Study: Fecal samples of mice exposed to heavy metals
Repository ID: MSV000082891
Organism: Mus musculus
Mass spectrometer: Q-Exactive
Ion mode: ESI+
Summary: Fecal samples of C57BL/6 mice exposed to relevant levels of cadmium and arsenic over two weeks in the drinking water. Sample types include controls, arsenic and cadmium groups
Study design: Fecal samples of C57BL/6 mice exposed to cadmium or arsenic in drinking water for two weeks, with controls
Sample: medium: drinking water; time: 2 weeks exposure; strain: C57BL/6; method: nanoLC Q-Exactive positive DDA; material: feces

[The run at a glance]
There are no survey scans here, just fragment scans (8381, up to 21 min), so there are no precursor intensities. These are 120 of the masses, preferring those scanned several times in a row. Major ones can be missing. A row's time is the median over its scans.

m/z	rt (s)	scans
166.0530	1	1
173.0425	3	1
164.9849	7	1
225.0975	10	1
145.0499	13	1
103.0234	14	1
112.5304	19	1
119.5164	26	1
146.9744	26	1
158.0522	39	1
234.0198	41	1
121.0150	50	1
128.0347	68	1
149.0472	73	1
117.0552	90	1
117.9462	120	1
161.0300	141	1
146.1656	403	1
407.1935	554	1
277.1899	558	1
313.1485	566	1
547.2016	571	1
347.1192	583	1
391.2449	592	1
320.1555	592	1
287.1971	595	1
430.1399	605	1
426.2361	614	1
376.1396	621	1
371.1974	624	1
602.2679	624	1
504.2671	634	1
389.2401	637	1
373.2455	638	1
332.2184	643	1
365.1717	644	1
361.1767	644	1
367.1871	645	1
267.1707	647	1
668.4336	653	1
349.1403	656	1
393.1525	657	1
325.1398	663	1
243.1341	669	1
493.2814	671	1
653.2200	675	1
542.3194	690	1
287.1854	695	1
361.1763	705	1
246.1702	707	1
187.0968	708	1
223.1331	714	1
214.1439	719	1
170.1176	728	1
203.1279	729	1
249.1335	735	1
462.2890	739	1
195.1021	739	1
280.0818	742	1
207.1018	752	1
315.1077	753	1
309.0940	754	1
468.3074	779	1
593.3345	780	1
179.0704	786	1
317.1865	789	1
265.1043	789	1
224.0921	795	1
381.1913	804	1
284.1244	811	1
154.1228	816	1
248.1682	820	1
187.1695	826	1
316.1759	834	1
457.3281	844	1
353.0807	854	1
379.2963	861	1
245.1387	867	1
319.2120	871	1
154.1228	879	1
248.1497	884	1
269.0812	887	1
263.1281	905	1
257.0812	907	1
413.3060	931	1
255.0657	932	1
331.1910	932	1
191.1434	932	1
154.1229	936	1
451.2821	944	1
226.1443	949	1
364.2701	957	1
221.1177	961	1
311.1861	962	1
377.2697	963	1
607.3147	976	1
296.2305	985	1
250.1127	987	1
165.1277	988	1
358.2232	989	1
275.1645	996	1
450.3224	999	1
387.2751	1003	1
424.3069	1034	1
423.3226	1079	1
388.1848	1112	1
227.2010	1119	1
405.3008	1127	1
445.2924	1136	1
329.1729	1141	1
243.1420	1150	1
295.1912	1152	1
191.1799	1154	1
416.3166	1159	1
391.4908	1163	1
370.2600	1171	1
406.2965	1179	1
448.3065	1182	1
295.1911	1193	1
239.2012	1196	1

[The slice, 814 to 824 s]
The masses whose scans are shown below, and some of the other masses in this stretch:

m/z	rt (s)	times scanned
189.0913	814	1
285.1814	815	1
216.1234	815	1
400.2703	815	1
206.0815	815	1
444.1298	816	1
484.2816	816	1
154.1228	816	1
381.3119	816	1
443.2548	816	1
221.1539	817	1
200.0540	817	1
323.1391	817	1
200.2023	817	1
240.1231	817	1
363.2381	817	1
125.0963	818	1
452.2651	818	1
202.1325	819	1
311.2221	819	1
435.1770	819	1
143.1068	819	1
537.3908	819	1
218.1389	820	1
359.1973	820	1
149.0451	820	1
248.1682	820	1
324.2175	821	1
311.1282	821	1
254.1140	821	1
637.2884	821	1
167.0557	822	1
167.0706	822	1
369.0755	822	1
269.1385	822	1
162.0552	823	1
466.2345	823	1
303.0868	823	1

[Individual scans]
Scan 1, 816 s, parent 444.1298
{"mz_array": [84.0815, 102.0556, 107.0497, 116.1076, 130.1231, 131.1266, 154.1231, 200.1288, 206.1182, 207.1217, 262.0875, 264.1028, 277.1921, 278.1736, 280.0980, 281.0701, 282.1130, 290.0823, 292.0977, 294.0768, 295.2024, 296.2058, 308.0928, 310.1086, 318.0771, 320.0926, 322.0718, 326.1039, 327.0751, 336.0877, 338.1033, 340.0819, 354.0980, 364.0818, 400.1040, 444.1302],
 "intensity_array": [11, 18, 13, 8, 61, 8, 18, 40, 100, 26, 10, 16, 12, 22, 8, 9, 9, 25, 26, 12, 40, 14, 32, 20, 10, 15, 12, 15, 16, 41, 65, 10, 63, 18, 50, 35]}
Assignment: Composition C22H22NO9+; not identified further.
Annotated peaks: 84.0815 = C5H10N+; 102.0556 = C4H8NO2+; 107.0497 = C7H7O+; 116.1076 = C6H14NO+; 206.1182 = C12H16NO2+; 262.0875 = C17H12NO2+; 264.1028 = C17H14NO2+; 280.0980 = C17H14NO3+; 282.1130 = C17H16NO3+; 290.0823 = C18H12NO3+; 292.0977 = C18H14NO3+; 294.0768 = C17H12NO4+; 308.0928 = C18H14NO4+; 310.1086 = C18H16NO4+; 318.0771 = C19H12NO4+; 320.0926 = C19H14NO4+; 322.0718 = C18H12NO5+; 326.1039 = C18H16NO5+; 327.0751 = C17H13NO6+•; 336.0877 = C19H14NO5+; 338.1033 = C19H16NO5+; 354.0980 = C19H16NO6+; 364.0818 = C17H16O9+•; 400.1040 = C20H18NO8+; 444.1302 = C22H22NO9+ precursor

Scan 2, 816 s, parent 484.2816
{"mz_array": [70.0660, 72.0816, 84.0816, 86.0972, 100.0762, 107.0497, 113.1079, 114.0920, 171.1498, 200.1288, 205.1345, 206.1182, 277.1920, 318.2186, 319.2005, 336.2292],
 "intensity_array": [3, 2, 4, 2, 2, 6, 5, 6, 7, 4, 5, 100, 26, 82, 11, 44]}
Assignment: [M+H]+ of C27H37N3O5; a weak lead is CC(=O)NCCCCN(CCCNC(=O)CCc1ccc(O)cc1)C(=O)CCc1ccc(O)cc1 or something close to it. Likely class: Phenols.
Annotated peaks: 84.0816 = C5H10N+; 107.0497 = C7H7O+; 113.1079 = C6H13N2+; 114.0920 = C6H12NO+; 171.1498 = C9H19N2O+; 200.1288 = C10H18NO3+; 205.1345 = C12H17N2O+; 206.1182 = C12H16NO2+; 277.1920 = C16H25N2O2+; 318.2186 = C18H28N3O2+; 336.2292 = C18H30N3O3+
Ranked candidates for C27H37N3O5 [M+H]+: CC(=O)NCCCCN(CCCNC(=O)CCc1ccc(O)cc1)C(=O)CCc1ccc(O)cc1, p=0.39; not listed, p=0.61

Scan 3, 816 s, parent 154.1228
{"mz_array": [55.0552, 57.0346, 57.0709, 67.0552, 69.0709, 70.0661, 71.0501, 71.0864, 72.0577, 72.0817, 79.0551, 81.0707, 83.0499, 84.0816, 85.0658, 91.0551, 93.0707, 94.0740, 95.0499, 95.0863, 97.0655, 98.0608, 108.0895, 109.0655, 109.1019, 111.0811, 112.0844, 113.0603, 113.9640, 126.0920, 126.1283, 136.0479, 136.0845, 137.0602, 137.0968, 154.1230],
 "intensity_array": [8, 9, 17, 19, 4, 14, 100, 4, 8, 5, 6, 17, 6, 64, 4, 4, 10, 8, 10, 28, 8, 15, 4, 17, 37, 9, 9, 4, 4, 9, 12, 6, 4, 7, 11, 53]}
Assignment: Composition C9H16NO+; not identified further.
Annotated peaks: 55.0552 = C4H7+; 57.0346 = C3H5O+; 57.0709 = C4H9+; 67.0552 = C5H7+; 69.0709 = C5H9+; 70.0661 = C4H8N+; 71.0501 = C4H7O+; 72.0817 = C4H10N+; 79.0551 = C6H7+; 81.0707 = C6H9+; 83.0499 = C5H7O+; 84.0816 = C5H10N+; 93.0707 = C7H9+; 95.0499 = C6H7O+; 95.0863 = C7H11+; 97.0655 = C6H9O+; 98.0608 = C5H8NO+; 109.0655 = C7H9O+; 109.1019 = C8H13+; 111.0811 = C7H11O+; 126.0920 = C7H12NO+; 126.1283 = C8H16N+; 137.0968 = C9H13O+; 154.1230 = C9H16NO+ precursor

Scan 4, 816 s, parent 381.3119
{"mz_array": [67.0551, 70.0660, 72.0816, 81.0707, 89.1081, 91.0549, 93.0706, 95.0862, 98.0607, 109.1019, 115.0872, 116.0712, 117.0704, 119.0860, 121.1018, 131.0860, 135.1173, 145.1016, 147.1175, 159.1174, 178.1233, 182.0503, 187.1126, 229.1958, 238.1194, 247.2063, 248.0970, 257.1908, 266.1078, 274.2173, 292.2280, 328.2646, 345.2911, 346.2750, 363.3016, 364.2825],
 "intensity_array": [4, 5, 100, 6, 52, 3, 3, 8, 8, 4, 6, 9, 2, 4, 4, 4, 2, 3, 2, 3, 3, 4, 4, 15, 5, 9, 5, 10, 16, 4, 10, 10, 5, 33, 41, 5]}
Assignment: Likely formula C22H40N2O3 ([M+H]+, ion C22H41N2O3+).
Annotated peaks: 70.0660 = C4H8N+; 72.0816 = C4H10N+; 81.0707 = C6H9+; 89.1081 = C4H13N2+; 95.0862 = C7H11+; 98.0607 = C5H8NO+; 109.1019 = C8H13+; 115.0872 = C5H11N2O+; 116.0712 = C5H10NO2+; 119.0860 = C9H11+; 247.2063 = C17H27O+; 292.2280 = C18H30NO2+; 328.2646 = C22H34NO+; 345.2911 = C22H37N2O+; 346.2750 = C22H36NO2+; 363.3016 = C22H39N2O2+
Ranked candidates for C22H40N2O3 [M+H]+: CCCCCC(O)C=CC1CCC(=O)C1CCCCC(=O)NCCCCN (in silico), p=0.11; not listed, p=0.89

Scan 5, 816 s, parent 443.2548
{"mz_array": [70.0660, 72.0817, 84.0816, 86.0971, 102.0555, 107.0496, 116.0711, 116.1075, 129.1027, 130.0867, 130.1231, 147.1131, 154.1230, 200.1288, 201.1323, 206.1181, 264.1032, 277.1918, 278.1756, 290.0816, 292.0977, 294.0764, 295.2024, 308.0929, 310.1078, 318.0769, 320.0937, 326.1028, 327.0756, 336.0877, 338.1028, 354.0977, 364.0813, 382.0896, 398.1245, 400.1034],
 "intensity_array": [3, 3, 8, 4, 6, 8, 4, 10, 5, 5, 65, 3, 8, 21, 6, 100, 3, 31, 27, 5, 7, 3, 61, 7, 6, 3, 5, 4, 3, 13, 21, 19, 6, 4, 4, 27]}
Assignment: Ion formula probably C25H35N2O5+.
Annotated peaks: 84.0816 = C5H10N+; 86.0971 = C5H12N+; 102.0555 = C4H8NO2+; 107.0496 = C7H7O+; 116.0711 = C5H10NO2+; 116.1075 = C6H14NO+; 129.1027 = C6H13N2O+; 130.0867 = C6H12NO2+; 130.1231 = C7H16NO+; 154.1230 = C9H16NO+; 200.1288 = C10H18NO3+; 206.1181 = C12H16NO2+; 277.1918 = C16H25N2O2+; 278.1756 = C16H24NO3+; 295.2024 = C16H27N2O3+

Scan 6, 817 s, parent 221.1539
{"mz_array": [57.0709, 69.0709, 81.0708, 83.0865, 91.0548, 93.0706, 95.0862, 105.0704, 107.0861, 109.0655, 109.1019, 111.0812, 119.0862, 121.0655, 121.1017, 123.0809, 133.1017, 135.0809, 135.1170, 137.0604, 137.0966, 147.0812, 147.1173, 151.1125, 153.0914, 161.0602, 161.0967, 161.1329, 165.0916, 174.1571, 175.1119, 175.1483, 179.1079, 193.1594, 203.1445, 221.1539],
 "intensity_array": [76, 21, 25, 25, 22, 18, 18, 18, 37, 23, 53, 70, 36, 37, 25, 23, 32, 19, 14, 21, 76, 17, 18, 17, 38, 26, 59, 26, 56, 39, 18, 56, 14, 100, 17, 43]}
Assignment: The ion at 111.0812 would be the monomer if this is a proton-bound dimer. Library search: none. No confident formula. Precursor loses CO to 193.1594, CH2O2 to 175.1483, C4H8 to 165.0916, C5H8 to 153.0914. By mass alone: 161.1329 C12H17+, 151.1125 C10H15O+, 147.1173 C11H15+, 137.0966 C9H13O+, 135.1170 C10H15+, 135.0809 C9H11O+, 133.1017 C10H13+, 123.0809 C8H11O+, 121.1017 C9H13+, 121.0655 C8H9O+, 119.0862 C9H11+, 111.0812 C7H11O+, 109.1019 C8H13+, 109.0655 C7H9O+, 107.0861 C8H11+, 105.0704 C8H9+, 95.0862 C7H11+, 93.0706 C7H9+, 91.0548 C7H7+, 83.0865 C6H11+, 81.0708 C6H9+, 69.0709 C5H9+. Possible markers: 91.0548 (benzyl or tropylium).

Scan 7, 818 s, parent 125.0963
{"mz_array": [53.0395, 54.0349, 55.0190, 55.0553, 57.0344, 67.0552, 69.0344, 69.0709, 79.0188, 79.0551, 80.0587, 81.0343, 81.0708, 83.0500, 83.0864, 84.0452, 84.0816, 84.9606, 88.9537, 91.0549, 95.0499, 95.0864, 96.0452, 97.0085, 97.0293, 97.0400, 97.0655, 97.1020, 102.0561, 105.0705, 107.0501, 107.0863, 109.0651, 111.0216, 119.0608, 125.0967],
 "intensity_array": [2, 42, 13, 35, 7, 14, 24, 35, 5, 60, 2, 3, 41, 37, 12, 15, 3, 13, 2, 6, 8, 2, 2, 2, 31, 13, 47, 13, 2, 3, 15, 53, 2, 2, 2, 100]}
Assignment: Likely formula C8H12O ([M+H]+, ion C8H13O+).
Annotated peaks: 55.0190 = C3H3O+; 55.0553 = C4H7+; 57.0344 = C3H5O+; 67.0552 = C5H7+; 69.0344 = C4H5O+; 69.0709 = C5H9+; 79.0551 = C6H7+; 81.0343 = C5H5O+; 81.0708 = C6H9+; 83.0500 = C5H7O+; 83.0864 = C6H11+; 91.0549 = C7H7+; 95.0499 = C6H7O+; 97.0655 = C6H9O+; 97.1020 = C7H13+; 107.0863 = C8H11+; 125.0967 = C8H13O+ precursor
Ranked candidates: 1,5-Octadien-3-one, C=CC(=O)CC=CCC as [M+H]+, p=0.22; octa-1,3,6-trien-1-ol, CC=CCC=CC=CO as [M+H]+, p=0.09; gamma-Octanolactone, CCCCC1CCC(=O)O1 as [M+H-H2O]+, p=0.06; 6-methylhepta-2,5-dienal, CC(C)=CCC=CC=O as [M+H]+, p=0.03; not listed, p=0.60

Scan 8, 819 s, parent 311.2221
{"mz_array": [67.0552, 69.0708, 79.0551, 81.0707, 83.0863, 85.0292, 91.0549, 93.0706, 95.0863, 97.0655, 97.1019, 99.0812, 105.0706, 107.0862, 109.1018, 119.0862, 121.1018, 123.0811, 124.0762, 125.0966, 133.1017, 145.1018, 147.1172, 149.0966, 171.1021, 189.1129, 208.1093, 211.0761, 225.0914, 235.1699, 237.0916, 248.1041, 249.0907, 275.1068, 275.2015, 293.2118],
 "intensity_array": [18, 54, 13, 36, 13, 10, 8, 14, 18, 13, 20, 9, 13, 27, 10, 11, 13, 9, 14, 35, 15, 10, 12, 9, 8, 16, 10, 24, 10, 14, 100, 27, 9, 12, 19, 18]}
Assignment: Composition C18H31O4+; not identified further.
Annotated peaks: 67.0552 = C5H7+; 69.0708 = C5H9+; 79.0551 = C6H7+; 81.0707 = C6H9+; 83.0863 = C6H11+; 85.0292 = C4H5O2+; 91.0549 = C7H7+; 93.0706 = C7H9+; 95.0863 = C7H11+; 97.0655 = C6H9O+; 97.1019 = C7H13+; 99.0812 = C6H11O+; 105.0706 = C8H9+; 107.0862 = C8H11+; 109.1018 = C8H13+; 119.0862 = C9H11+; 121.1018 = C9H13+; 123.0811 = C8H11O+; 125.0966 = C8H13O+; 133.1017 = C10H13+; 145.1018 = C11H13+; 147.1172 = C11H15+; 149.0966 = C10H13O+; 171.1021 = C9H15O3+; 189.1129 = C9H17O4+; 235.1699 = C15H23O2+; 275.2015 = C18H27O2+; 293.2118 = C18H29O3+

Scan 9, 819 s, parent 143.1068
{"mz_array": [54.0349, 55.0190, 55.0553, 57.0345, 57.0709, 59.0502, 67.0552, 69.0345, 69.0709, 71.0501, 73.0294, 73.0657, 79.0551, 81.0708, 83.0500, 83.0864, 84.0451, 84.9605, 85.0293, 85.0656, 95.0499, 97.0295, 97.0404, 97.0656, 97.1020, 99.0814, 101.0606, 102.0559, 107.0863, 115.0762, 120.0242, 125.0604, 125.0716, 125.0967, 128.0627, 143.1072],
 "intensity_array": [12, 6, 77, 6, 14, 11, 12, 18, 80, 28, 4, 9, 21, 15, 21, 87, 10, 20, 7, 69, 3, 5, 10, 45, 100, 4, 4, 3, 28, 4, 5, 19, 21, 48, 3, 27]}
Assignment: Likely formula C8H14O2 ([M+H]+, ion C8H15O2+).
Annotated peaks: 55.0190 = C3H3O+; 55.0553 = C4H7+; 57.0345 = C3H5O+; 57.0709 = C4H9+; 59.0502 = C3H7O+; 67.0552 = C5H7+; 69.0345 = C4H5O+; 69.0709 = C5H9+; 71.0501 = C4H7O+; 73.0294 = C3H5O2+; 73.0657 = C4H9O+; 79.0551 = C6H7+; 81.0708 = C6H9+; 83.0500 = C5H7O+; 83.0864 = C6H11+; 85.0293 = C4H5O2+; 85.0656 = C5H9O+; 97.0656 = C6H9O+; 97.1020 = C7H13+; 107.0863 = C8H11+; 125.0967 = C8H13O+; 143.1072 = C8H15O2+ precursor

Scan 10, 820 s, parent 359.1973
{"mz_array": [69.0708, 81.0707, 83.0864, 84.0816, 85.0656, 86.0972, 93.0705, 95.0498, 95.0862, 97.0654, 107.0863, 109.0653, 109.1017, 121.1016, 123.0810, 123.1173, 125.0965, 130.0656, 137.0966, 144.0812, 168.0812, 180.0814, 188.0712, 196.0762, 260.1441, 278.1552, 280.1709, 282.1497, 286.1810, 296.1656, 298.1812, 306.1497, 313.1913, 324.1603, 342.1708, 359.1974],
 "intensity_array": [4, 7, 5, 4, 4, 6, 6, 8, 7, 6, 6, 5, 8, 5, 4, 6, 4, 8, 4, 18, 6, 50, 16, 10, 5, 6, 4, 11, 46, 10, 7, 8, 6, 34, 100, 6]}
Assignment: Likely formula C20H26N2O4 ([M+H]+, ion C20H27N2O4+).
Annotated peaks: 81.0707 = C6H9+; 83.0864 = C6H11+; 84.0816 = C5H10N+; 85.0656 = C5H9O+; 86.0972 = C5H12N+; 93.0705 = C7H9+; 95.0498 = C6H7O+; 95.0862 = C7H11+; 97.0654 = C6H9O+; 107.0863 = C8H11+; 109.0653 = C7H9O+; 109.1017 = C8H13+; 121.1016 = C9H13+; 123.0810 = C8H11O+; 123.1173 = C9H15+; 130.0656 = C9H8N+; 144.0812 = C10H10N+; 168.0812 = C12H10N+; 180.0814 = C13H10N+; 188.0712 = C11H10NO2+; 196.0762 = C13H10NO+; 260.1441 = C19H18N+; 278.1552 = C19H20NO+; 282.1497 = C18H20NO2+; 286.1810 = C18H24NO2+; 296.1656 = C19H22NO2+; 298.1812 = C19H24NO2+; 306.1497 = C20H20NO2+; 324.1603 = C20H22NO3+; 342.1708 = C20H24NO4+; 359.1974 = C20H27N2O4+ precursor

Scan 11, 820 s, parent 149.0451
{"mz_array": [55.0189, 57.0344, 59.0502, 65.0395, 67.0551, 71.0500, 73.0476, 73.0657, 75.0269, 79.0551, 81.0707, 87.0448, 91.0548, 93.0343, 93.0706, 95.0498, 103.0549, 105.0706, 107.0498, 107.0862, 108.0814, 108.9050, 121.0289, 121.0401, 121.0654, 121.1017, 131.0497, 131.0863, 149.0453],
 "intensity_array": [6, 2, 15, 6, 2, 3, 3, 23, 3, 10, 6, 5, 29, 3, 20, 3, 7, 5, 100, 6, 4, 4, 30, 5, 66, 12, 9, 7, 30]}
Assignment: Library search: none. No confident formula. By mass alone: 79.0551 C6H7+, 73.0657 C4H9O+.

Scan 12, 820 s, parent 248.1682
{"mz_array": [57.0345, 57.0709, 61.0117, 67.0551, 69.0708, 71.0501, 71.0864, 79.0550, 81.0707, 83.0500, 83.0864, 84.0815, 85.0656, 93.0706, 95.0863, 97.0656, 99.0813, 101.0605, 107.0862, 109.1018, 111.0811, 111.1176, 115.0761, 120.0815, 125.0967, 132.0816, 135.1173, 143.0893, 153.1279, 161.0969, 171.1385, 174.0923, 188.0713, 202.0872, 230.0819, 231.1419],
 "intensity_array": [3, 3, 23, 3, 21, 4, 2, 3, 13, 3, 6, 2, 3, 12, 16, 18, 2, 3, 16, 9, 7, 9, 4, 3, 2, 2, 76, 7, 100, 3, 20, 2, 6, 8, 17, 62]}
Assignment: Composition C12H26NO2S+; not identified further.
Annotated peaks: 61.0117 = C2H5S+; 69.0708 = C5H9+; 71.0501 = C4H7O+; 81.0707 = C6H9+; 83.0864 = C6H11+; 93.0706 = C7H9+; 95.0863 = C7H11+; 97.0656 = C6H9O+; 107.0862 = C8H11+; 109.1018 = C8H13+; 111.0811 = C7H11O+; 111.1176 = C8H15+; 115.0761 = C6H11O2+; 135.1173 = C10H15+; 143.0893 = C8H15S+; 153.1279 = C10H17O+; 171.1385 = C10H19O2+; 231.1419 = C12H23O2S+

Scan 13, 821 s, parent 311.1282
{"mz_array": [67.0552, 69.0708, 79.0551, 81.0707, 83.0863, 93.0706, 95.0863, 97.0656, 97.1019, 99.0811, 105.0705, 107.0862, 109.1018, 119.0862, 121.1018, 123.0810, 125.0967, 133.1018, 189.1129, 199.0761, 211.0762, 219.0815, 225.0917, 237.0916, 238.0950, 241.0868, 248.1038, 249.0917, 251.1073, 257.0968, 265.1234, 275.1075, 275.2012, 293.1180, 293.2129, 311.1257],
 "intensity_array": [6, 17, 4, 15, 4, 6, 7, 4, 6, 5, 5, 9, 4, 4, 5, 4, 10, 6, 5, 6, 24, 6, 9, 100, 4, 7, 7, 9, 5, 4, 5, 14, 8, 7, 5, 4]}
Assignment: Composition C19H19O4+; not identified further.
Annotated peaks: 67.0552 = C5H7+; 69.0708 = C5H9+; 79.0551 = C6H7+; 81.0707 = C6H9+; 93.0706 = C7H9+; 95.0863 = C7H11+; 97.0656 = C6H9O+; 97.1019 = C7H13+; 99.0811 = C6H11O+; 105.0705 = C8H9+; 107.0862 = C8H11+; 109.1018 = C8H13+; 119.0862 = C9H11+; 121.1018 = C9H13+; 125.0967 = C8H13O+; 133.1018 = C10H13+; 199.0761 = C13H11O2+; 211.0762 = C14H11O2+; 219.0815 = C16H11O+; 225.0917 = C15H13O2+; 237.0916 = C16H13O2+; 241.0868 = C15H13O3+; 249.0917 = C17H13O2+; 251.1073 = C17H15O2+; 265.1234 = C18H17O2+; 275.1075 = C19H15O2+; 293.1180 = C19H17O3+

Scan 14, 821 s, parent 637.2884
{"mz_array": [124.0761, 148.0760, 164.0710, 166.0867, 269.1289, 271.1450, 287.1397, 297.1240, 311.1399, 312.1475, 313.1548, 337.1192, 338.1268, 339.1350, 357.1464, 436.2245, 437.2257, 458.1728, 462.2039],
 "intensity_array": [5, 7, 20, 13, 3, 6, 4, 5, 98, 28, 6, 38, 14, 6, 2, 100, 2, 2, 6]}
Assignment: Likely formula C33H40N4O9 ([M+H]+, ion C33H41N4O9+).
Annotated peaks: 124.0761 = C7H10NO+; 148.0760 = C9H10NO+; 164.0710 = C9H10NO2+; 166.0867 = C9H12NO2+; 271.1450 = C16H19N2O2+; 297.1240 = C17H17N2O3+; 311.1399 = C18H19N2O3+; 312.1475 = C18H20N2O3+•; 337.1192 = C19H17N2O4+; 338.1268 = C19H18N2O4+•; 339.1350 = C19H19N2O4+; 436.2245 = C25H30N3O4+; 462.2039 = C26H28N3O5+

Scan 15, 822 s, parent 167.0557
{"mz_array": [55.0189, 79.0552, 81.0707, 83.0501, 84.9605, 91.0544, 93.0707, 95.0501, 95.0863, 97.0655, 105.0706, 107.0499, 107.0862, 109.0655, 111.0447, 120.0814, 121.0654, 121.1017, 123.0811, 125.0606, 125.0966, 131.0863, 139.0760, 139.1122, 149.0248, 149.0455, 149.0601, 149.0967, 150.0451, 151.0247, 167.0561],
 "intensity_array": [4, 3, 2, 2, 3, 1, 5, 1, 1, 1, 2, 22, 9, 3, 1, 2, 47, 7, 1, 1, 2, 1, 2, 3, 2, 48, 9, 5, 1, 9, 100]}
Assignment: Reads as siloxane background ion.

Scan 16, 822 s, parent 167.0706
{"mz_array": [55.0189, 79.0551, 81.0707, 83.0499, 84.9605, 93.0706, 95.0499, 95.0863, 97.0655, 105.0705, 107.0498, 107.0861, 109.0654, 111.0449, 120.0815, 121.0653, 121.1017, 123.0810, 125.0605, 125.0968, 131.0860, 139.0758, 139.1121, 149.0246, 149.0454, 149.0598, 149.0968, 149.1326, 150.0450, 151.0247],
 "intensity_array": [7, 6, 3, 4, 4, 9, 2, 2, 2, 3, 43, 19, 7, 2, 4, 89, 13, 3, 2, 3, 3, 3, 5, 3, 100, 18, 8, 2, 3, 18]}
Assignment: Likely formula C9H10O3 ([M+H]+, ion C9H11O3+).
Annotated peaks: 55.0189 = C3H3O+; 79.0551 = C6H7+; 93.0706 = C7H9+; 107.0498 = C7H7O+; 109.0654 = C7H9O+; 121.0653 = C8H9O+; 149.0598 = C9H9O2+

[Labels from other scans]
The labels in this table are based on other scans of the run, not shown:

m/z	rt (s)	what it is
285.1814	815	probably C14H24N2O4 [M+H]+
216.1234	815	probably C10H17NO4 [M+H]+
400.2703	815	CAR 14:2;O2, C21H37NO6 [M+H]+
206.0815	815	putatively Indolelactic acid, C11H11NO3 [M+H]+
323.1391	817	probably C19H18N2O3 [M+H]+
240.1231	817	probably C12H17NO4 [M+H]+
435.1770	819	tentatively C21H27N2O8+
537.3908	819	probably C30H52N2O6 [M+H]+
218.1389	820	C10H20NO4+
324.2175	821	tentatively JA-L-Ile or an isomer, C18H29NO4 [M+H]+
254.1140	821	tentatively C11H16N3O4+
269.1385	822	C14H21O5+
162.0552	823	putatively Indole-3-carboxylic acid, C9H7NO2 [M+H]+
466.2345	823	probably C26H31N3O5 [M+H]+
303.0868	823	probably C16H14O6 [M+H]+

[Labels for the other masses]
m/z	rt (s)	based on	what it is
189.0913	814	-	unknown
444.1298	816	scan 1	C22H22NO9+
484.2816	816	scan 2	tentatively CC(=O)NCCCCN(CCCNC(=O)CCc1ccc(O)cc1)C(=O)CCc1ccc(O)cc1 or an isomer, C27H37N3O5 [M+H]+
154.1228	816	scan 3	C9H16NO+
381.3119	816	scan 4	probably C22H40N2O3 [M+H]+
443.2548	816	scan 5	tentatively C25H35N2O5+
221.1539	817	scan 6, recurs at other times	unknown (perhaps background, or a peak's tail)
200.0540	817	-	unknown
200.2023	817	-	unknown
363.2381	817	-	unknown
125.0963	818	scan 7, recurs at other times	probably C8H12O [M+H]+ (perhaps background, or a peak's tail)
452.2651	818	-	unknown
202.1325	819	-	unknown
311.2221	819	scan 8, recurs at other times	C18H31O4+ (perhaps background, or a peak's tail)
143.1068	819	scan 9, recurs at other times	probably C8H14O2 [M+H]+ (perhaps background, or a peak's tail)
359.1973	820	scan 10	probably C20H26N2O4 [M+H]+
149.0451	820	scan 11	unknown
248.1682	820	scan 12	C12H26NO2S+
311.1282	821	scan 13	C19H19O4+
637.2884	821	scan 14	probably C33H40N4O9 [M+H]+
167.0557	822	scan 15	probably a siloxane background ion
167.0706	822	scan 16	probably C9H10O3 [M+H]+
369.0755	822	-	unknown